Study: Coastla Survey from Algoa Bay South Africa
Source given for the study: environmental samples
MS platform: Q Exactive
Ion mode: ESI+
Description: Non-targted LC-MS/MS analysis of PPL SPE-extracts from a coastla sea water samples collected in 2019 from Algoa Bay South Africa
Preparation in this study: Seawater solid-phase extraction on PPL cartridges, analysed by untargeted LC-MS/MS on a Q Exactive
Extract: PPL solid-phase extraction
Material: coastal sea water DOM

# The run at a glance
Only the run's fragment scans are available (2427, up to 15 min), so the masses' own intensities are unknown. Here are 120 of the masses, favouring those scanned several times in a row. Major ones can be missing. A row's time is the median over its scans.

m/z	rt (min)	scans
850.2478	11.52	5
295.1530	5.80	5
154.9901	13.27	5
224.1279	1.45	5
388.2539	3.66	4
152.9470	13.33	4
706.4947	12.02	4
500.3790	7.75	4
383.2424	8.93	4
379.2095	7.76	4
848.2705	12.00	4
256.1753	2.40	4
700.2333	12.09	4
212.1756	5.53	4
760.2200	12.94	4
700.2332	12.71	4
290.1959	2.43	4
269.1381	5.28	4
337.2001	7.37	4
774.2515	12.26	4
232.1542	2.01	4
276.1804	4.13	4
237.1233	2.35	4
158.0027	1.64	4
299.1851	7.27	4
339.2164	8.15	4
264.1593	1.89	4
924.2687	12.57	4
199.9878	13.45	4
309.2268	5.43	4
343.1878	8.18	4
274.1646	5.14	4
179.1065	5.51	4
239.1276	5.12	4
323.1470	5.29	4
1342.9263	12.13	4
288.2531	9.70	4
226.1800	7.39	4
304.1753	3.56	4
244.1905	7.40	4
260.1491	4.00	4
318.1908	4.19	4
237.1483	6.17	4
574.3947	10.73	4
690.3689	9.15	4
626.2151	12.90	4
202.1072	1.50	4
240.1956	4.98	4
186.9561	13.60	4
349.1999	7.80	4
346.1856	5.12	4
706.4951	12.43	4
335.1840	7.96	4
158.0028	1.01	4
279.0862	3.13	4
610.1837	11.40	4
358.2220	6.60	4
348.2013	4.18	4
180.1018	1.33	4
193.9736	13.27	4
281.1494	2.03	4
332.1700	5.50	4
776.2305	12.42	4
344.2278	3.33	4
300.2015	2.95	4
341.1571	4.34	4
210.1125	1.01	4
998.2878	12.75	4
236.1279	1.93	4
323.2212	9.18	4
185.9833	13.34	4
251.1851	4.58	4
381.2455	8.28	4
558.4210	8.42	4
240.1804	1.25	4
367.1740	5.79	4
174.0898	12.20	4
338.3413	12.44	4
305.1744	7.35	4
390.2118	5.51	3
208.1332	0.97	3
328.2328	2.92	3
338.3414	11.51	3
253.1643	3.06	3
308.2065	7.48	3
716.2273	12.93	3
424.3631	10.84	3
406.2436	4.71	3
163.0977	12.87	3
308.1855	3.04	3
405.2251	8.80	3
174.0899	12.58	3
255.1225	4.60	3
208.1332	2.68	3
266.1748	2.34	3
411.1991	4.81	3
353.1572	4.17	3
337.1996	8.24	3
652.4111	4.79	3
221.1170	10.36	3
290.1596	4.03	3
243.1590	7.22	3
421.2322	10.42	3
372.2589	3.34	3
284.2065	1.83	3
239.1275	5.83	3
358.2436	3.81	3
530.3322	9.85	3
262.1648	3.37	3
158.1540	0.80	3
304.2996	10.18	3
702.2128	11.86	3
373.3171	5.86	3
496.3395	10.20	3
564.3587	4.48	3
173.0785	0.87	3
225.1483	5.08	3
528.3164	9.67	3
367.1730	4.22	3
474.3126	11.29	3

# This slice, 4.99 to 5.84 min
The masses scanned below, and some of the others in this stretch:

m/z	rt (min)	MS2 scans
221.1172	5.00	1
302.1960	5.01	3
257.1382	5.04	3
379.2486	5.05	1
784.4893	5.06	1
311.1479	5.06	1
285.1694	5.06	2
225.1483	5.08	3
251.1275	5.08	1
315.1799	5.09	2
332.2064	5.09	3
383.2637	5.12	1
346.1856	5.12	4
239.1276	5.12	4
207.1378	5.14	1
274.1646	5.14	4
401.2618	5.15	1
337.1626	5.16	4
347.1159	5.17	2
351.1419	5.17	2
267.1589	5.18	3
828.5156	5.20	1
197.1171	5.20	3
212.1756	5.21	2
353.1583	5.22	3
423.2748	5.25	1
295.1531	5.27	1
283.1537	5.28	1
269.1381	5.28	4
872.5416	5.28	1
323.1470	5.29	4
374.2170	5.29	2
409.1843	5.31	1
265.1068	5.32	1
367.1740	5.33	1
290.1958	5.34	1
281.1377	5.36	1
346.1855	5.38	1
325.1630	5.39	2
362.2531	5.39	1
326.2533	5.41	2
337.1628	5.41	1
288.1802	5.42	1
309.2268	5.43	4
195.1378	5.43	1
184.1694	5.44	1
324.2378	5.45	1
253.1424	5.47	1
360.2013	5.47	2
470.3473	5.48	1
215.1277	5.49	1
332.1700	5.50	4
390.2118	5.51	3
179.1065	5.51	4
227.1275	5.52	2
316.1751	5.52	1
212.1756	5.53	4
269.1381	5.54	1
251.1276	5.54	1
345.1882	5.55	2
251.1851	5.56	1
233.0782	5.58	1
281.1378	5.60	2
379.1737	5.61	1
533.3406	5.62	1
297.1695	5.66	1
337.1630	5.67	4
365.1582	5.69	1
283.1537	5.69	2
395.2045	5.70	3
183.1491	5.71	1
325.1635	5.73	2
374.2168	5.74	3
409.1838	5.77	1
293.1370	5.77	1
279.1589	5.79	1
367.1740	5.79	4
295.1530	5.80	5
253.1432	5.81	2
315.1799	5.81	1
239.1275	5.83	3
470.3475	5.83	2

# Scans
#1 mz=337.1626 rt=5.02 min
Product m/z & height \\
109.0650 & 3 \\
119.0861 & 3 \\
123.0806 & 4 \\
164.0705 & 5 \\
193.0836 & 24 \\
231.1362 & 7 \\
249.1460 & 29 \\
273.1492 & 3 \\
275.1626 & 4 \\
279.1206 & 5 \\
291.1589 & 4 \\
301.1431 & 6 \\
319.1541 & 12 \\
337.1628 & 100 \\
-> Likely formula C16H26O6 ([M+Na]+, ion C16H26NaO6+). This ion alone may not settle the call. Confidence 0.78.
Fragment ions: 109.0650 C7H9O+; 119.0861 C9H11+; 193.0836 C9H14NaO3+; 231.1362 C13H20NaO2+; 249.1460 C13H22NaO3+ (C3H4O3 lost); 275.1626 C15H24NaO3+ (CH2O3 lost); 279.1206 C13H20NaO5+ (C3H6O lost); 337.1628 C16H26NaO6+ precursor

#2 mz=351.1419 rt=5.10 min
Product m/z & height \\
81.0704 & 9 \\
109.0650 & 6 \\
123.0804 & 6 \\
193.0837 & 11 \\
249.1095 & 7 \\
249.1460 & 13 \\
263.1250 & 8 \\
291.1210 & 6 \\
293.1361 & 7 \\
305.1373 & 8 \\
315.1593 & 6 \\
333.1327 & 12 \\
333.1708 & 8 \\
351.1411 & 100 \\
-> Best ion formula, uncertain: C16H24NaO7+. This ion alone may not settle the call. Confidence 0.70.
Fragment ions: 81.0704 C6H9+; 109.0650 C7H9O+; 193.0837 C9H14NaO3+; 249.1095 C12H18NaO4+; 249.1460 C13H22NaO3+; 263.1250 C13H20NaO4+ (C3H4O3 lost); 291.1210 C14H20NaO5+ (C2H4O2 lost); 293.1361 C14H22NaO5+ (C2H2O2 lost); 305.1373 C15H22NaO5+ (CH2O2 lost); 333.1327 C16H22NaO6+ (H2O lost); 351.1411 C16H24NaO7+ precursor

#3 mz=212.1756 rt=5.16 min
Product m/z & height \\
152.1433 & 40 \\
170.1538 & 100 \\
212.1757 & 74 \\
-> Likely formula C11H21N3O ([M+H]+, ion C11H22N3O+). Confidence 0.82.
Fragment ions: 152.1433 C10H18N+ (CH4N2O lost); 170.1538 C10H20NO+ (CH2N2 lost); 212.1757 C11H22N3O+ precursor

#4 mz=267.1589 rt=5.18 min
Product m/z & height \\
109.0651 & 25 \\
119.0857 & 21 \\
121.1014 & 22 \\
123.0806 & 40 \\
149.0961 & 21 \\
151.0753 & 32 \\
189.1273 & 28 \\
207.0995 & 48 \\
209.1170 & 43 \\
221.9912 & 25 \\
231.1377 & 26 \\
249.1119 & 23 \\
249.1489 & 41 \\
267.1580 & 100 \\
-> Neutral losses: H2O to 249.1489, 2 H2O to 231.1377. Low-mass fragments fit 149.0961 C10H13O+, 119.0857 C9H11+, 109.0651 C7H9O+.

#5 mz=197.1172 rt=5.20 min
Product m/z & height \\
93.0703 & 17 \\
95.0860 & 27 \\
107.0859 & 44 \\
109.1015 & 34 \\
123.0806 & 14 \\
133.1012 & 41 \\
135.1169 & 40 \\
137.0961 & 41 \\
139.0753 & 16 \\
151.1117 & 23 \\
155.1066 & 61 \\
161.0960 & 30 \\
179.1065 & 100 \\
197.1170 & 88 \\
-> [M+H]+ of C11H16O3; best candidate, uncertain: Loliolide, CC1(C)CC(O)CC2(C)OC(=O)C=C12. Confidence 0.54.
Fragment ions: 93.0703 C7H9+; 95.0860 C7H11+; 107.0859 C8H11+ (C3H6O3 lost); 109.1015 C8H13+ (C3H4O3 lost); 133.1012 C10H13+ (CH2O2 + H2O lost); 135.1169 C10H15+ (CH2O3 lost); 137.0961 C9H13O+ (C2H4O2 lost); 139.0753 C8H11O2+ (C3H6O lost); 151.1117 C10H15O+ (CH2O2 lost); 155.1066 C9H15O2+ (C2H2O lost); 161.0960 C11H13O+ (2 H2O lost); 179.1065 C11H15O2+ (H2O lost); 197.1170 C11H17O3+ precursor
Possible structures for C11H16O3 [M+H]+ (probability): Loliolide, CC1(C)CC(O)CC2(C)OC(=O)C=C12 0.54; 2-acetyl-4,4,6-trimethylcyclohexane-1,3-dione, CC(=O)C1C(=O)C(C)CC(C)(C)C1=O 0.03; other 0.43

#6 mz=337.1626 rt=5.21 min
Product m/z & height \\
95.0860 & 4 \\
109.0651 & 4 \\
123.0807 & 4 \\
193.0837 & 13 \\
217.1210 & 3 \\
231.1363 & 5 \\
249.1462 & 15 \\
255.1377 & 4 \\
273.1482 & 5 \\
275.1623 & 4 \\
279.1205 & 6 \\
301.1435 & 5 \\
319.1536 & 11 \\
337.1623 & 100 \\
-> Best ion formula, uncertain: C16H26NaO6+. The call may need more than this one scan. Confidence 0.53.
Fragment ions: 95.0860 C7H11+; 109.0651 C7H9O+; 193.0837 C9H14NaO3+; 217.1210 C12H18NaO2+; 231.1363 C13H20NaO2+; 249.1462 C13H22NaO3+ (C3H4O3 lost); 275.1623 C15H24NaO3+ (CH2O3 lost); 279.1205 C13H20NaO5+ (C3H6O lost); 337.1623 C16H26NaO6+ precursor

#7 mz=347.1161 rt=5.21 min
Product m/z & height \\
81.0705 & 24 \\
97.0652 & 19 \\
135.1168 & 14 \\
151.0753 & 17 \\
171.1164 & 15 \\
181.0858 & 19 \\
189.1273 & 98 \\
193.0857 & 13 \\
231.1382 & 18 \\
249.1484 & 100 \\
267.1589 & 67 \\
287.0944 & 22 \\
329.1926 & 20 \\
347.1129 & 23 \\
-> Neutral losses: SO3 to 267.1589. Low-mass fragments fit 135.1168 C10H15+, 97.0652 C6H9O+, 81.0705 C6H9+. Candidate ion formulas, none certain: C15H23O7S+ 0.08.

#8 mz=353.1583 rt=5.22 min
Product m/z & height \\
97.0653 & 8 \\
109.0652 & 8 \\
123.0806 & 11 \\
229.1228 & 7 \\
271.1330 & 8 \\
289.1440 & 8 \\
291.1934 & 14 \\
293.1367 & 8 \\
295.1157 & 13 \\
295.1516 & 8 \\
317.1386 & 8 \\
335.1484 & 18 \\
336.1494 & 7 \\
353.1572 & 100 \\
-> Neutral losses: H2O to 335.1484, 2 H2O to 317.1386, CH2O2 + H2O to 289.1440. Low-mass fragments fit 109.0652 C7H9O+, 97.0653 C6H9O+.

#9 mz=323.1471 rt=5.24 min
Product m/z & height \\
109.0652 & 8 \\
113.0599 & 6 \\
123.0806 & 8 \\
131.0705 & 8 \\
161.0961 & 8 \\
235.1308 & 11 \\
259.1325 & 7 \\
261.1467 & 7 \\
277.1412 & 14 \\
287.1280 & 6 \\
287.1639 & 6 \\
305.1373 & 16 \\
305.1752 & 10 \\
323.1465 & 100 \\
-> Best ion formula, uncertain: C15H24NaO6+. This ion alone may not settle the call. Confidence 0.55.
Fragment ions: 109.0652 C7H9O+; 113.0599 C6H9O2+; 131.0705 C6H11O3+; 161.0961 C11H13O+; 235.1308 C12H20NaO3+ (C3H4O3 lost); 261.1467 C14H22NaO3+ (CH2O3 lost); 277.1412 C14H22NaO4+ (CH2O2 lost); 305.1373 C15H22NaO5+ (H2O lost); 323.1465 C15H24NaO6+ precursor

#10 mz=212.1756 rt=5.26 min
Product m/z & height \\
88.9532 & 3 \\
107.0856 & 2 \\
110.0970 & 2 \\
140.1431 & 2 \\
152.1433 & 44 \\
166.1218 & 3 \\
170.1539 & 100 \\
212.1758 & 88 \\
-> Likely formula C11H21N3O ([M+H]+, ion C11H22N3O+). Confidence 0.80.
Fragment ions: 152.1433 C10H18N+ (CH4N2O lost); 170.1539 C10H20NO+ (CH2N2 lost); 212.1758 C11H22N3O+ precursor

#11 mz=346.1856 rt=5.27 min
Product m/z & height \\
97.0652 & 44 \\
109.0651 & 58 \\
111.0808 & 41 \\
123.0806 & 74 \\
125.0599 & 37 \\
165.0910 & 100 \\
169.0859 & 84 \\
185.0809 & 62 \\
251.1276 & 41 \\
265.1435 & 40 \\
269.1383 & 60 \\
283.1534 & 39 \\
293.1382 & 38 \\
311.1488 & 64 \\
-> Likely formula C16H24O7 ([M+NH4]+, ion C16H28NO7+). Confidence 0.96.
Fragment ions: 97.0652 C6H9O+; 109.0651 C7H9O+; 111.0808 C7H11O+; 125.0599 C7H9O2+; 165.0910 C10H13O2+; 169.0859 C9H13O3+; 185.0809 C9H13O4+; 251.1276 C14H19O4+; 265.1435 C15H21O4+; 269.1383 C14H21O5+ (C2H7NO2 lost); 293.1382 C16H21O5+ (2 H2O + NH3 lost); 311.1488 C16H23O6+ (H2O + NH3 lost)

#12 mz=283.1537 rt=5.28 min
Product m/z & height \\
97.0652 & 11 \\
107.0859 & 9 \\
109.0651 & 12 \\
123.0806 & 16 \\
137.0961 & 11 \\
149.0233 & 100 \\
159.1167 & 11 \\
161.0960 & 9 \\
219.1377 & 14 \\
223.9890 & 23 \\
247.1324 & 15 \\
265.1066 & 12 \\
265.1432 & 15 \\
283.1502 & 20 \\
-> Ion formula C15H23O5+; adduct and structure open. Confidence 1.00.
Fragment ions: 97.0652 C6H9O+; 107.0859 C8H11+; 109.0651 C7H9O+; 137.0961 C9H13O+; 149.0233 C8H5O3+; 159.1167 C12H15+; 161.0960 C11H13O+; 219.1377 C14H19O2+ (CH2O2 + H2O lost); 265.1432 C15H21O4+ (H2O lost)

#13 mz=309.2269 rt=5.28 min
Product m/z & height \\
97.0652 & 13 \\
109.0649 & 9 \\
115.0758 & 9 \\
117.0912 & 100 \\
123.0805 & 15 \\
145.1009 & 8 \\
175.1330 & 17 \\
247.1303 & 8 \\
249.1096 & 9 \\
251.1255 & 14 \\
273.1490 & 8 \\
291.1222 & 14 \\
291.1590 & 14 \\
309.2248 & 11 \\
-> Likely formula C15H32O6 ([M+H]+, ion C15H33O6+). Confidence 0.78.
Fragment ions: 97.0652 C6H9O+; 109.0649 C7H9O+; 115.0758 C6H11O2+; 117.0912 C6H13O2+; 145.1009 C11H13+; 175.1330 C9H19O3+; 309.2248 C15H33O6+ precursor
Possible structures for C15H32O6 [M+H]+ (probability): PPG (5), CC(O)COC(C)COC(C)COC(C)COC(C)CO 0.21; CC(O)COC(C)COCC(C)OCC(C)OCC(C)O 0.06; 2-[2-(2-hydroxypropoxy)propoxy]-7-methyloctane-1,5,7-triol, CC(O)COC(C)COC(CO)CCC(O)CC(C)(C)O 0.04; other 0.69

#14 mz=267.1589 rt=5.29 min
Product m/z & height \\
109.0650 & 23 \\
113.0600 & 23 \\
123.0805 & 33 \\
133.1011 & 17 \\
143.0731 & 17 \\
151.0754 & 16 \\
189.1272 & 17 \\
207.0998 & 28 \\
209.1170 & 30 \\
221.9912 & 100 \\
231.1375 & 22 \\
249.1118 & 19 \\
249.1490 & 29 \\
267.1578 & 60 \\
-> Neutral losses: H2O to 249.1490, 2 H2O to 231.1375. Low-mass fragments fit 133.1011 C10H13+, 113.0600 C6H9O2+, 109.0650 C7H9O+.

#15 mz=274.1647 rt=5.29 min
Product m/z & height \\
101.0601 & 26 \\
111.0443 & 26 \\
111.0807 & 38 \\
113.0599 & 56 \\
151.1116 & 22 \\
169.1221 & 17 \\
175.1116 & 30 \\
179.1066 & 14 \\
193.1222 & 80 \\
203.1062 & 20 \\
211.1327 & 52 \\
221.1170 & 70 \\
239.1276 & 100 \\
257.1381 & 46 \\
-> Ion formula C13H24NO5+; adduct and structure open. Confidence 1.00.
Fragment ions: 101.0601 C5H9O2+; 111.0443 C6H7O2+; 111.0807 C7H11O+; 113.0599 C6H9O2+; 151.1116 C10H15O+; 169.1221 C10H17O2+; 175.1116 C12H15O+; 179.1066 C11H15O2+; 193.1222 C12H17O2+; 203.1062 C13H15O2+; 211.1327 C12H19O3+ (CH5NO2 lost); 221.1170 C13H17O3+ (2 H2O + NH3 lost); 239.1276 C13H19O4+ (H2O + NH3 lost); 257.1381 C13H21O5+ (NH3 lost)

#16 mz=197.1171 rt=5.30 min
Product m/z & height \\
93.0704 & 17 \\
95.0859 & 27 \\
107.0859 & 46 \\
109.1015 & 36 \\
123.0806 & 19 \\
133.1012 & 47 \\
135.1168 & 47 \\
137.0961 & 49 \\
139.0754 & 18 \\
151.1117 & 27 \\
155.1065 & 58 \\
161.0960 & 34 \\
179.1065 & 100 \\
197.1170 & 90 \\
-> [M+H]+ of C11H16O3; best candidate, uncertain: Loliolide, CC1(C)CC(O)CC2(C)OC(=O)C=C12. Confidence 0.67. Class: Benzofurans.
Fragment ions: 93.0704 C7H9+; 95.0859 C7H11+; 107.0859 C8H11+ (C3H6O3 lost); 109.1015 C8H13+ (C3H4O3 lost); 133.1012 C10H13+ (CH2O2 + H2O lost); 135.1168 C10H15+ (CH2O3 lost); 137.0961 C9H13O+ (C2H4O2 lost); 139.0754 C8H11O2+ (C3H6O lost); 151.1117 C10H15O+ (CH2O2 lost); 155.1065 C9H15O2+ (C2H2O lost); 161.0960 C11H13O+ (2 H2O lost); 179.1065 C11H15O2+ (H2O lost); 197.1170 C11H17O3+ precursor
Possible structures for C11H16O3 [M+H]+ (probability): Loliolide, CC1(C)CC(O)CC2(C)OC(=O)C=C12 0.67; other 0.33

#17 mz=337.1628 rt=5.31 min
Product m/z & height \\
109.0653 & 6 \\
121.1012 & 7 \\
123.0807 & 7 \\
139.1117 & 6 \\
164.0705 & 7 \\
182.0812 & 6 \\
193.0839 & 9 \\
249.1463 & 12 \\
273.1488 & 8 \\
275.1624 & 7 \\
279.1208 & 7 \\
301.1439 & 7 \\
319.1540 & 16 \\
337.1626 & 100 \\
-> Neutral losses: H2O to 319.1540, 2 H2O to 301.1439, CH2O2 + H2O to 273.1488. Low-mass fragments fit 139.1117 C9H15O+, 109.0653 C7H9O+.

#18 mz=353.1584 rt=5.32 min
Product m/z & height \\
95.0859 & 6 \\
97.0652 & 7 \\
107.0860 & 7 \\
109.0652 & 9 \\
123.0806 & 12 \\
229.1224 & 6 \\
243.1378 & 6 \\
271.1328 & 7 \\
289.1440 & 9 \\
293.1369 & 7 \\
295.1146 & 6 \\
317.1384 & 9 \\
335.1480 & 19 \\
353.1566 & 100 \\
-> Neutral losses: H2O to 335.1480, 2 H2O to 317.1384, CH2O2 + H2O to 289.1440. Low-mass fragments fit 109.0652 C7H9O+, 107.0860 C8H11+, 97.0652 C6H9O+, 95.0859 C7H11+.

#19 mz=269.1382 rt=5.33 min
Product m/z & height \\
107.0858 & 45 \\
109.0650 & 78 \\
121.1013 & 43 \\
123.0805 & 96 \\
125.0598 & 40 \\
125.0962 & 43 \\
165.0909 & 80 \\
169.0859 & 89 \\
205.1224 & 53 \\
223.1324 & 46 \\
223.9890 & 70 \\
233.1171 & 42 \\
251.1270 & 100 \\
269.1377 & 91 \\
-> Ion formula C14H21O5+; adduct and structure open. Confidence 0.99.
Fragment ions: 107.0858 C8H11+; 109.0650 C7H9O+; 125.0598 C7H9O2+; 125.0962 C8H13O+; 165.0909 C10H13O2+; 169.0859 C9H13O3+; 205.1224 C13H17O2+ (CH2O2 + H2O lost); 223.1324 C13H19O3+ (CH2O2 lost); 233.1171 C14H17O3+ (2 H2O lost); 269.1377 C14H21O5+ precursor

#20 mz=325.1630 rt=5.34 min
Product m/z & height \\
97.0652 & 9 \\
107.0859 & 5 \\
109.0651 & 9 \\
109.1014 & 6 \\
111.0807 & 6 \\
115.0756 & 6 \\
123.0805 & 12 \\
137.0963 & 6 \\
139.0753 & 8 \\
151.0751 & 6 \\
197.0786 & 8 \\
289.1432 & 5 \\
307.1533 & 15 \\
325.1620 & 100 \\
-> Neutral losses: H2O to 307.1533, 2 H2O to 289.1432. Candidate ion formulas, none certain: C11H26N4O5P+ 0.82. The first would be C11H25N4O5P as [M+H]+. Under C11H26N4O5P+: peaks explained: 307.1533 C11H24N4O4P+, 289.1432 C11H22N4O3P+, 115.0756 C6H11O2+, 111.0807 C7H11O+, 109.1014 C8H13+, 109.0651 C7H9O+, 107.0859 C8H11+, 97.0652 C6H9O+.

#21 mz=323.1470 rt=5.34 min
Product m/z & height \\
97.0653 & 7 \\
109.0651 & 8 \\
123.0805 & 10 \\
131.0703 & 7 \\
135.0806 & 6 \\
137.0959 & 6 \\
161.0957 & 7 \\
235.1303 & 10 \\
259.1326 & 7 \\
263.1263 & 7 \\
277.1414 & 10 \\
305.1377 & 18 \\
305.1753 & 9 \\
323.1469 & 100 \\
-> Neutral losses: H2O to 305.1377, CH2O2 to 277.1414, CH2O2 + H2O to 259.1326, C6H10O5 to 161.0957. Low-mass fragments fit 137.0959 C9H13O+, 135.0806 C9H11O+, 131.0703 C6H11O3+, 109.0651 C7H9O+, 97.0653 C6H9O+.

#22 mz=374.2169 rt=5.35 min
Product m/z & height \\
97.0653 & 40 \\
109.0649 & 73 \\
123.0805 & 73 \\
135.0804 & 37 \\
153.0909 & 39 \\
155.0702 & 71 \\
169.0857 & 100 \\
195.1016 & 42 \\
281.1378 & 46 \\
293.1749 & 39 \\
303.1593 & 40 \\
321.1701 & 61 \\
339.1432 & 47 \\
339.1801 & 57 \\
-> Likely formula C18H28O7 ([M+NH4]+, ion C18H32NO7+). Confidence 0.92.
Fragment ions: 97.0653 C6H9O+; 109.0649 C7H9O+; 135.0804 C9H11O+; 153.0909 C9H13O2+; 155.0702 C8H11O3+; 169.0857 C9H13O3+; 195.1016 C11H15O3+; 293.1749 C17H25O4+; 303.1593 C18H23O4+; 321.1701 C18H25O5+ (2 H2O + NH3 lost); 339.1801 C18H27O6+ (H2O + NH3 lost)

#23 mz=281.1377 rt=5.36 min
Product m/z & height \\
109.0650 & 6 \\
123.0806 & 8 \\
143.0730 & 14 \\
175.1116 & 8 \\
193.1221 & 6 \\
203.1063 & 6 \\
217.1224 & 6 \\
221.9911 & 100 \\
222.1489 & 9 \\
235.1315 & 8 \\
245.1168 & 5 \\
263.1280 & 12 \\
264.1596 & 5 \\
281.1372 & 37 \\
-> Likely formula C15H20O5 ([M+H]+, ion C15H21O5+). Much of the strong signal is not assigned to this ion.

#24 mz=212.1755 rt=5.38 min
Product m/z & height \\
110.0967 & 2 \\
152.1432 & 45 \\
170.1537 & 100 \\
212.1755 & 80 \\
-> Likely formula C11H21N3O ([M+H]+, ion C11H22N3O+). Confidence 0.82.
Fragment ions: 152.1432 C10H18N+ (CH4N2O lost); 170.1537 C10H20NO+ (CH2N2 lost); 212.1755 C11H22N3O+ precursor

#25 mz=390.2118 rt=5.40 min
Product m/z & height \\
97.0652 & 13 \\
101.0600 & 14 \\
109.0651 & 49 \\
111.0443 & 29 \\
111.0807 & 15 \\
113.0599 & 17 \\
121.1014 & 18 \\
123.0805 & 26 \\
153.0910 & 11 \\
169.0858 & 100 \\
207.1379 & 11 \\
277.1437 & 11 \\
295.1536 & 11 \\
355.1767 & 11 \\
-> Likely formula C18H28O8 ([M+NH4]+, ion C18H32NO8+). Confidence 0.87.
Fragment ions: 97.0652 C6H9O+; 101.0600 C5H9O2+; 109.0651 C7H9O+; 111.0443 C6H7O2+; 111.0807 C7H11O+; 113.0599 C6H9O2+; 153.0910 C9H13O2+; 169.0858 C9H13O3+; 207.1379 C13H19O2+; 277.1437 C16H21O4+; 355.1767 C18H27O7+ (H2O + NH3 lost)

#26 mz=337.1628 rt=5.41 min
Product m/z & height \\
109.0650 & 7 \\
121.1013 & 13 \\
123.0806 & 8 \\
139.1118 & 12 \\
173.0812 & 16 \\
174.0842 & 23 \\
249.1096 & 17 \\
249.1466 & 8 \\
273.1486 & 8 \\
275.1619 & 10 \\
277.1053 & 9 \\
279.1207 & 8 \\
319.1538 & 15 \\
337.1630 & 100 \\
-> Neutral losses: H2O to 319.1538, CH2O2 + H2O to 273.1486. Low-mass fragments fit 173.0812 C8H13O4+, 139.1118 C9H15O+, 109.0650 C7H9O+.

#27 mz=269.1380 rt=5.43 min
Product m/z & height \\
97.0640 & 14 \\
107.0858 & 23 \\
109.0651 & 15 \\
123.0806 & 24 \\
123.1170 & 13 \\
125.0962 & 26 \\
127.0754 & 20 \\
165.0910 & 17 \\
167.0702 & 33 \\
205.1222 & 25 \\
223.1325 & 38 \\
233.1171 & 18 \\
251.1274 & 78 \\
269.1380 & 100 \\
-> Likely formula C14H20O5 ([M+H]+, ion C14H21O5+). Confidence 0.82.
Fragment ions: 107.0858 C8H11+; 109.0651 C7H9O+; 123.1170 C9H15+; 125.0962 C8H13O+; 127.0754 C7H11O2+; 165.0910 C10H13O2+; 167.0702 C9H11O3+; 205.1222 C13H17O2+ (CH2O2 + H2O lost); 223.1325 C13H19O3+ (CH2O2 lost); 233.1171 C14H17O3+ (2 H2O lost); 251.1274 C14H19O4+ (H2O lost); 269.1380 C14H21O5+ precursor

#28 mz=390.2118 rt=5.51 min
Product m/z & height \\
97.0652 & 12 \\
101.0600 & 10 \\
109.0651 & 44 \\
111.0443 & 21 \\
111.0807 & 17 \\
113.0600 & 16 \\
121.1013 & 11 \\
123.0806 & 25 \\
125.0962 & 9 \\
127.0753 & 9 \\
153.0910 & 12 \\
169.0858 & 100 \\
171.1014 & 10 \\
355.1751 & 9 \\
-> Likely formula C18H28O8 ([M+NH4]+, ion C18H32NO8+). Confidence 0.88.
Fragment ions: 97.0652 C6H9O+; 101.0600 C5H9O2+; 109.0651 C7H9O+; 111.0443 C6H7O2+; 111.0807 C7H11O+; 113.0600 C6H9O2+; 125.0962 C8H13O+; 127.0753 C7H11O2+; 153.0910 C9H13O2+; 169.0858 C9H13O3+; 171.1014 C9H15O3+; 355.1751 C18H27O7+ (H2O + NH3 lost)

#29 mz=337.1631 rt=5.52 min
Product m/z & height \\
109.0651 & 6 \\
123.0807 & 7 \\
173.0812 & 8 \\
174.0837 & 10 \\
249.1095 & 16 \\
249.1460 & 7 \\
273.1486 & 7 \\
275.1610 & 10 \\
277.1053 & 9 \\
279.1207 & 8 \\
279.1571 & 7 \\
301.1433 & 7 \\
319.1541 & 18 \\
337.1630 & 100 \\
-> Neutral losses: H2O to 319.1541, 2 H2O to 301.1433, CH2O2 + H2O to 273.1486. Low-mass fragments fit 173.0812 C8H13O4+, 109.0651 C7H9O+.

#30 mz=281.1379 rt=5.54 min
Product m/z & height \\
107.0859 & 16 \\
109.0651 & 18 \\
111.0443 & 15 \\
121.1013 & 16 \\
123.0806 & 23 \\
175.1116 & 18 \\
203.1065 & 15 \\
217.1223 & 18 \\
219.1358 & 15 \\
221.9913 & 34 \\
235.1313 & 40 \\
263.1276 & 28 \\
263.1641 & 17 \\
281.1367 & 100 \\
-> Neutral losses: H2O to 263.1276, CH2O2 + H2O to 217.1223. Low-mass fragments fit 111.0443 C6H7O2+, 109.0651 C7H9O+, 107.0859 C8H11+.

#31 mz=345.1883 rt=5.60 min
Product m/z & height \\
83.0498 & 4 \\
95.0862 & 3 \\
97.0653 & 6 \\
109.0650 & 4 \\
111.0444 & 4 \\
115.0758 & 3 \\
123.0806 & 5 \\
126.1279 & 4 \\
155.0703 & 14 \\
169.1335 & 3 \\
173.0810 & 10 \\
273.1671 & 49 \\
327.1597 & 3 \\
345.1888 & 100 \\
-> Likely formula C15H30O7 ([M+Na]+, ion C15H30NaO7+). A better scan would help confirm this. Confidence 0.88.
Fragment ions: 83.0498 C5H7O+; 95.0862 C7H11+; 97.0653 C6H9O+; 109.0650 C7H9O+; 111.0444 C6H7O2+; 115.0758 C6H11O2+; 155.0703 C8H11O3+; 173.0810 C8H13O4+; 273.1671 C12H26NaO5+ (C3H4O2 lost); 345.1888 C15H30NaO7+ precursor
Possible structures for C15H30O7 [M+Na]+ (probability): CCCCOCCOCCOCCOCCOCCC(=O)O 0.08; CC(O)COC(C)COC(C)COC(C)COCCC(=O)O 0.08; CC(O)COC(C)COC(C)COC(C)COC(C)C(=O)O (in silico) 0.05; other 0.79

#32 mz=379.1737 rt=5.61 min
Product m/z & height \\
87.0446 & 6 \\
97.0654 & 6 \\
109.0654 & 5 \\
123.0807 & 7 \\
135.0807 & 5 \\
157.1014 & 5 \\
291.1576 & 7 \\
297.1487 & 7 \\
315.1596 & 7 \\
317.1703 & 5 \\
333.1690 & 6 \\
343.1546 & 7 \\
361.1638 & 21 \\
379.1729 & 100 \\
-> Likely formula C18H28O7 ([M+Na]+, ion C18H28NaO7+). This ion alone may not settle the call. Confidence 0.74.
Fragment ions: 87.0446 C4H7O2+; 97.0654 C6H9O+; 109.0654 C7H9O+; 135.0807 C9H11O+; 157.1014 C12H13+; 291.1576 C15H24NaO4+ (C3H4O3 lost); 333.1690 C17H26NaO5+ (CH2O2 lost); 361.1638 C18H26NaO6+ (H2O lost); 379.1729 C18H28NaO7+ precursor

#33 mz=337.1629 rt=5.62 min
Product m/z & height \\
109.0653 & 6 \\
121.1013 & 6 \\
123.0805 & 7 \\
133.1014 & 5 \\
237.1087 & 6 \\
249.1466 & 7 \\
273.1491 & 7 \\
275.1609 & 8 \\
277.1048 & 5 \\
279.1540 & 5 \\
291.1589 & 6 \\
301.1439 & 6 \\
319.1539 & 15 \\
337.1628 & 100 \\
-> Neutral losses: H2O to 319.1539, 2 H2O to 301.1439, CH2O2 to 291.1589. Low-mass fragments fit 133.1014 C10H13+, 109.0653 C7H9O+.

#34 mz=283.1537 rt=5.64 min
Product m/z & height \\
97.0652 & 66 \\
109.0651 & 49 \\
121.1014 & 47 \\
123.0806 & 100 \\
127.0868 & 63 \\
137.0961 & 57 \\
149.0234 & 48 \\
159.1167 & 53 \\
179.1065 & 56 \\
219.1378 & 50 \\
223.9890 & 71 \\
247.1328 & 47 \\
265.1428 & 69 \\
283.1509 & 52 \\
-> Neutral losses: H2O to 265.1428, 2 H2O to 247.1328, CH2O2 + H2O to 219.1378, C6H10O4 to 137.0961. Low-mass fragments fit 159.1167 C12H15+, 137.0961 C9H13O+, 127.0868 C6H11N2O+, 109.0651 C7H9O+, 97.0652 C6H9O+.

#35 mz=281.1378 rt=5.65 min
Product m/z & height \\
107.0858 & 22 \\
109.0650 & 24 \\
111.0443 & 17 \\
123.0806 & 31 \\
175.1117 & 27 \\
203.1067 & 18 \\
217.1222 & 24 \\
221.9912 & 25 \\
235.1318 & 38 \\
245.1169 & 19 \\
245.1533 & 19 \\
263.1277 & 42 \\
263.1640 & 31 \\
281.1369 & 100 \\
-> Neutral losses: H2O to 263.1277, 2 H2O to 245.1169, CH2O2 + H2O to 217.1222. Low-mass fragments fit 111.0443 C6H7O2+, 109.0650 C7H9O+, 107.0858 C8H11+.

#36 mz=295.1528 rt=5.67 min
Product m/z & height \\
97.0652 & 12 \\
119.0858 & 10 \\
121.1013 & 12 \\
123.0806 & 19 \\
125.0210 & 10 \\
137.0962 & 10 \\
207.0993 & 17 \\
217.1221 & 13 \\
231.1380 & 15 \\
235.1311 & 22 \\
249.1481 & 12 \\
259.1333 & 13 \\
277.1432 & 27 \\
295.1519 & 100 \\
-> Neutral losses: H2O to 277.1432, 2 H2O to 259.1333, CH2O2 to 249.1481, CH2O2 + H2O to 231.1380. Low-mass fragments fit 137.0962 C9H13O+, 119.0858 C9H11+, 97.0652 C6H9O+.

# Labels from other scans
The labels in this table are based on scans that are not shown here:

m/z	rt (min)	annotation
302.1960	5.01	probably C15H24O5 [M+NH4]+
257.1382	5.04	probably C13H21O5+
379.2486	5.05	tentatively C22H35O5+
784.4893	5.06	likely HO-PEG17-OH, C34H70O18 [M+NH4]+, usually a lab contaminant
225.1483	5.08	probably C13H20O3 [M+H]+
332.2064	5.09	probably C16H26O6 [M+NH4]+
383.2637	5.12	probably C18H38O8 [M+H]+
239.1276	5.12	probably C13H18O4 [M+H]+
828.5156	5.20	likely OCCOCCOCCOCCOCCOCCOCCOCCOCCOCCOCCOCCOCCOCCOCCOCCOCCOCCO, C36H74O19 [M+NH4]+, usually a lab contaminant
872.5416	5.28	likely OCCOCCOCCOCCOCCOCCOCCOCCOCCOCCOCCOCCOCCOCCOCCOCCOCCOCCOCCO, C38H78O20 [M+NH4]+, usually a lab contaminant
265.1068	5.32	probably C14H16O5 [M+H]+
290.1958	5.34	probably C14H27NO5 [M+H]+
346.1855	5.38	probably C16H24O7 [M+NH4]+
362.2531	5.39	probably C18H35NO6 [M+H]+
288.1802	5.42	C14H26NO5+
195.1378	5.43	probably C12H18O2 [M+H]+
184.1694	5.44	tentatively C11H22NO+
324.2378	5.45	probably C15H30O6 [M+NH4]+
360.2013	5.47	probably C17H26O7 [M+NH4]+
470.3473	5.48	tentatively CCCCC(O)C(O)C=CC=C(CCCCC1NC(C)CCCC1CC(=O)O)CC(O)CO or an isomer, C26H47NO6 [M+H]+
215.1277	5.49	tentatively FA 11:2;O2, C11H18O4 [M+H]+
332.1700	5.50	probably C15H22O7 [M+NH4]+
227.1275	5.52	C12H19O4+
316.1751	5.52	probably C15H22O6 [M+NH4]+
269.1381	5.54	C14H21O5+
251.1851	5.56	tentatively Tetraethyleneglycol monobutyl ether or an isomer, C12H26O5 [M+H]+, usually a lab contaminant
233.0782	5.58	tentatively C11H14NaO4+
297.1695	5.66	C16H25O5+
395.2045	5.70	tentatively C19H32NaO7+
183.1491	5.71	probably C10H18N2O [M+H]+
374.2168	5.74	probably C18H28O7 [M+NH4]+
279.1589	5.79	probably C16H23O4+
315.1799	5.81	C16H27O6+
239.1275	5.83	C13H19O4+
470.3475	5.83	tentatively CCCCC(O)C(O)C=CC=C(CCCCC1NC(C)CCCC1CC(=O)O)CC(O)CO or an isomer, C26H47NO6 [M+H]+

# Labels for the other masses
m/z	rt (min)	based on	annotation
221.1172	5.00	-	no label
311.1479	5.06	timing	probably [M+H-H2O]+ of the molecule that gives 346.1856 (C16H24O7)
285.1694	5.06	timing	probably [M+H]+ of the molecule that gives 302.1960 (C15H24O5)
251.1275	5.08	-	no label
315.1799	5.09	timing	probably [M+H]+ of the molecule that gives 332.2064 (C16H26O6)
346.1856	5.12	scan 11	probably C16H24O7 [M+NH4]+
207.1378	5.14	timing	probably [M+H-H2O]+ of the molecule that gives 225.1483 (C13H20O3)
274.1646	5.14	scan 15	C13H24NO5+
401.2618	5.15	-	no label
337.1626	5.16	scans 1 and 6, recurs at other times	probably C16H26O6 [M+Na]+ (perhaps background, or a peak's tail)
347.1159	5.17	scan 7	no label
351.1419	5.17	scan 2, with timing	probably [M+Na]+ of the molecule that gives 346.1856 (C16H24O7)
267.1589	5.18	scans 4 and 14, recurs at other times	no label (perhaps background, or a peak's tail)
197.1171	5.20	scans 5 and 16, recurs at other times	tentatively Loliolide, C11H16O3 [M+H]+ (perhaps background, or a peak's tail)
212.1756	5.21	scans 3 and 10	probably C11H21N3O [M+H]+
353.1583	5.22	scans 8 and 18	no label
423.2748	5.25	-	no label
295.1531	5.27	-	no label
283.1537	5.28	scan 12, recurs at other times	C15H23O5+ (perhaps background, or a peak's tail)
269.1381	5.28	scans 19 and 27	probably C14H20O5 [M+H]+
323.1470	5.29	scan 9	tentatively C15H24NaO6+
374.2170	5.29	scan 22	probably C18H28O7 [M+NH4]+
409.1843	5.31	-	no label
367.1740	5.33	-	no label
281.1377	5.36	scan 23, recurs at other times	probably C15H20O5 [M+H]+ (the spectrum may be mixed) (perhaps background, or a peak's tail)
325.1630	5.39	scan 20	no label
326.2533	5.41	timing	probably [M+NH4]+ of the molecule that gives 309.2268 (C15H32O6)
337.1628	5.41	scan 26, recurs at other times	no label (perhaps background, or a peak's tail)
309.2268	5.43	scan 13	probably C15H32O6 [M+H]+
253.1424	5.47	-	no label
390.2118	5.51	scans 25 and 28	probably C18H28O8 [M+NH4]+
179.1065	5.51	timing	probably [M+H-2H2O]+ of the molecule that gives 215.1277 (tentatively FA 11:2;O2)
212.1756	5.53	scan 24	probably C11H21N3O [M+H]+
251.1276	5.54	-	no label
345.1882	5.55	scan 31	probably C15H30O7 [M+Na]+
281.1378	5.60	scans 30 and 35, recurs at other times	no label (perhaps background, or a peak's tail)
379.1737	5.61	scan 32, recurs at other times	probably C18H28O7 [M+Na]+ (perhaps background, or a peak's tail)
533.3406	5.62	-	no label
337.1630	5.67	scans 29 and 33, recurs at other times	no label (perhaps background, or a peak's tail)
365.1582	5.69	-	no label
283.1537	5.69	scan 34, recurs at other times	no label (perhaps background, or a peak's tail)
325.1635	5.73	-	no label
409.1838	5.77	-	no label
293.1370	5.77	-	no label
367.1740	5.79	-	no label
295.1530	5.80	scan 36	no label
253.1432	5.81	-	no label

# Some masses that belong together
- At 5.01 min, 2 masses probably come from one molecule, C15H24O5: 302.1960 [M+NH4]+ and 285.1694 [M+H]+.
- At 5.08 min, 2 masses probably come from one molecule, C13H20O3: 225.1483 [M+H]+ and 207.1378 [M+H-H2O]+.
- At 5.09 min, 2 masses probably come from one molecule, C16H26O6: 332.2064 [M+NH4]+ and 315.1799 [M+H]+.
- At 5.12 min, 3 masses probably come from one molecule, C16H24O7: 346.1856 [M+NH4]+, 351.1419 [M+Na]+ and 311.1479 [M+H-H2O]+.
- At 5.43 min, 2 masses probably come from one molecule, C15H32O6: 309.2268 [M+H]+ and 326.2533 [M+NH4]+.
- At 5.49 min, 2 masses probably come from one molecule, tentatively FA 11:2;O2 (C11H18O4): 215.1277 [M+H]+ and 179.1065 [M+H-2H2O]+.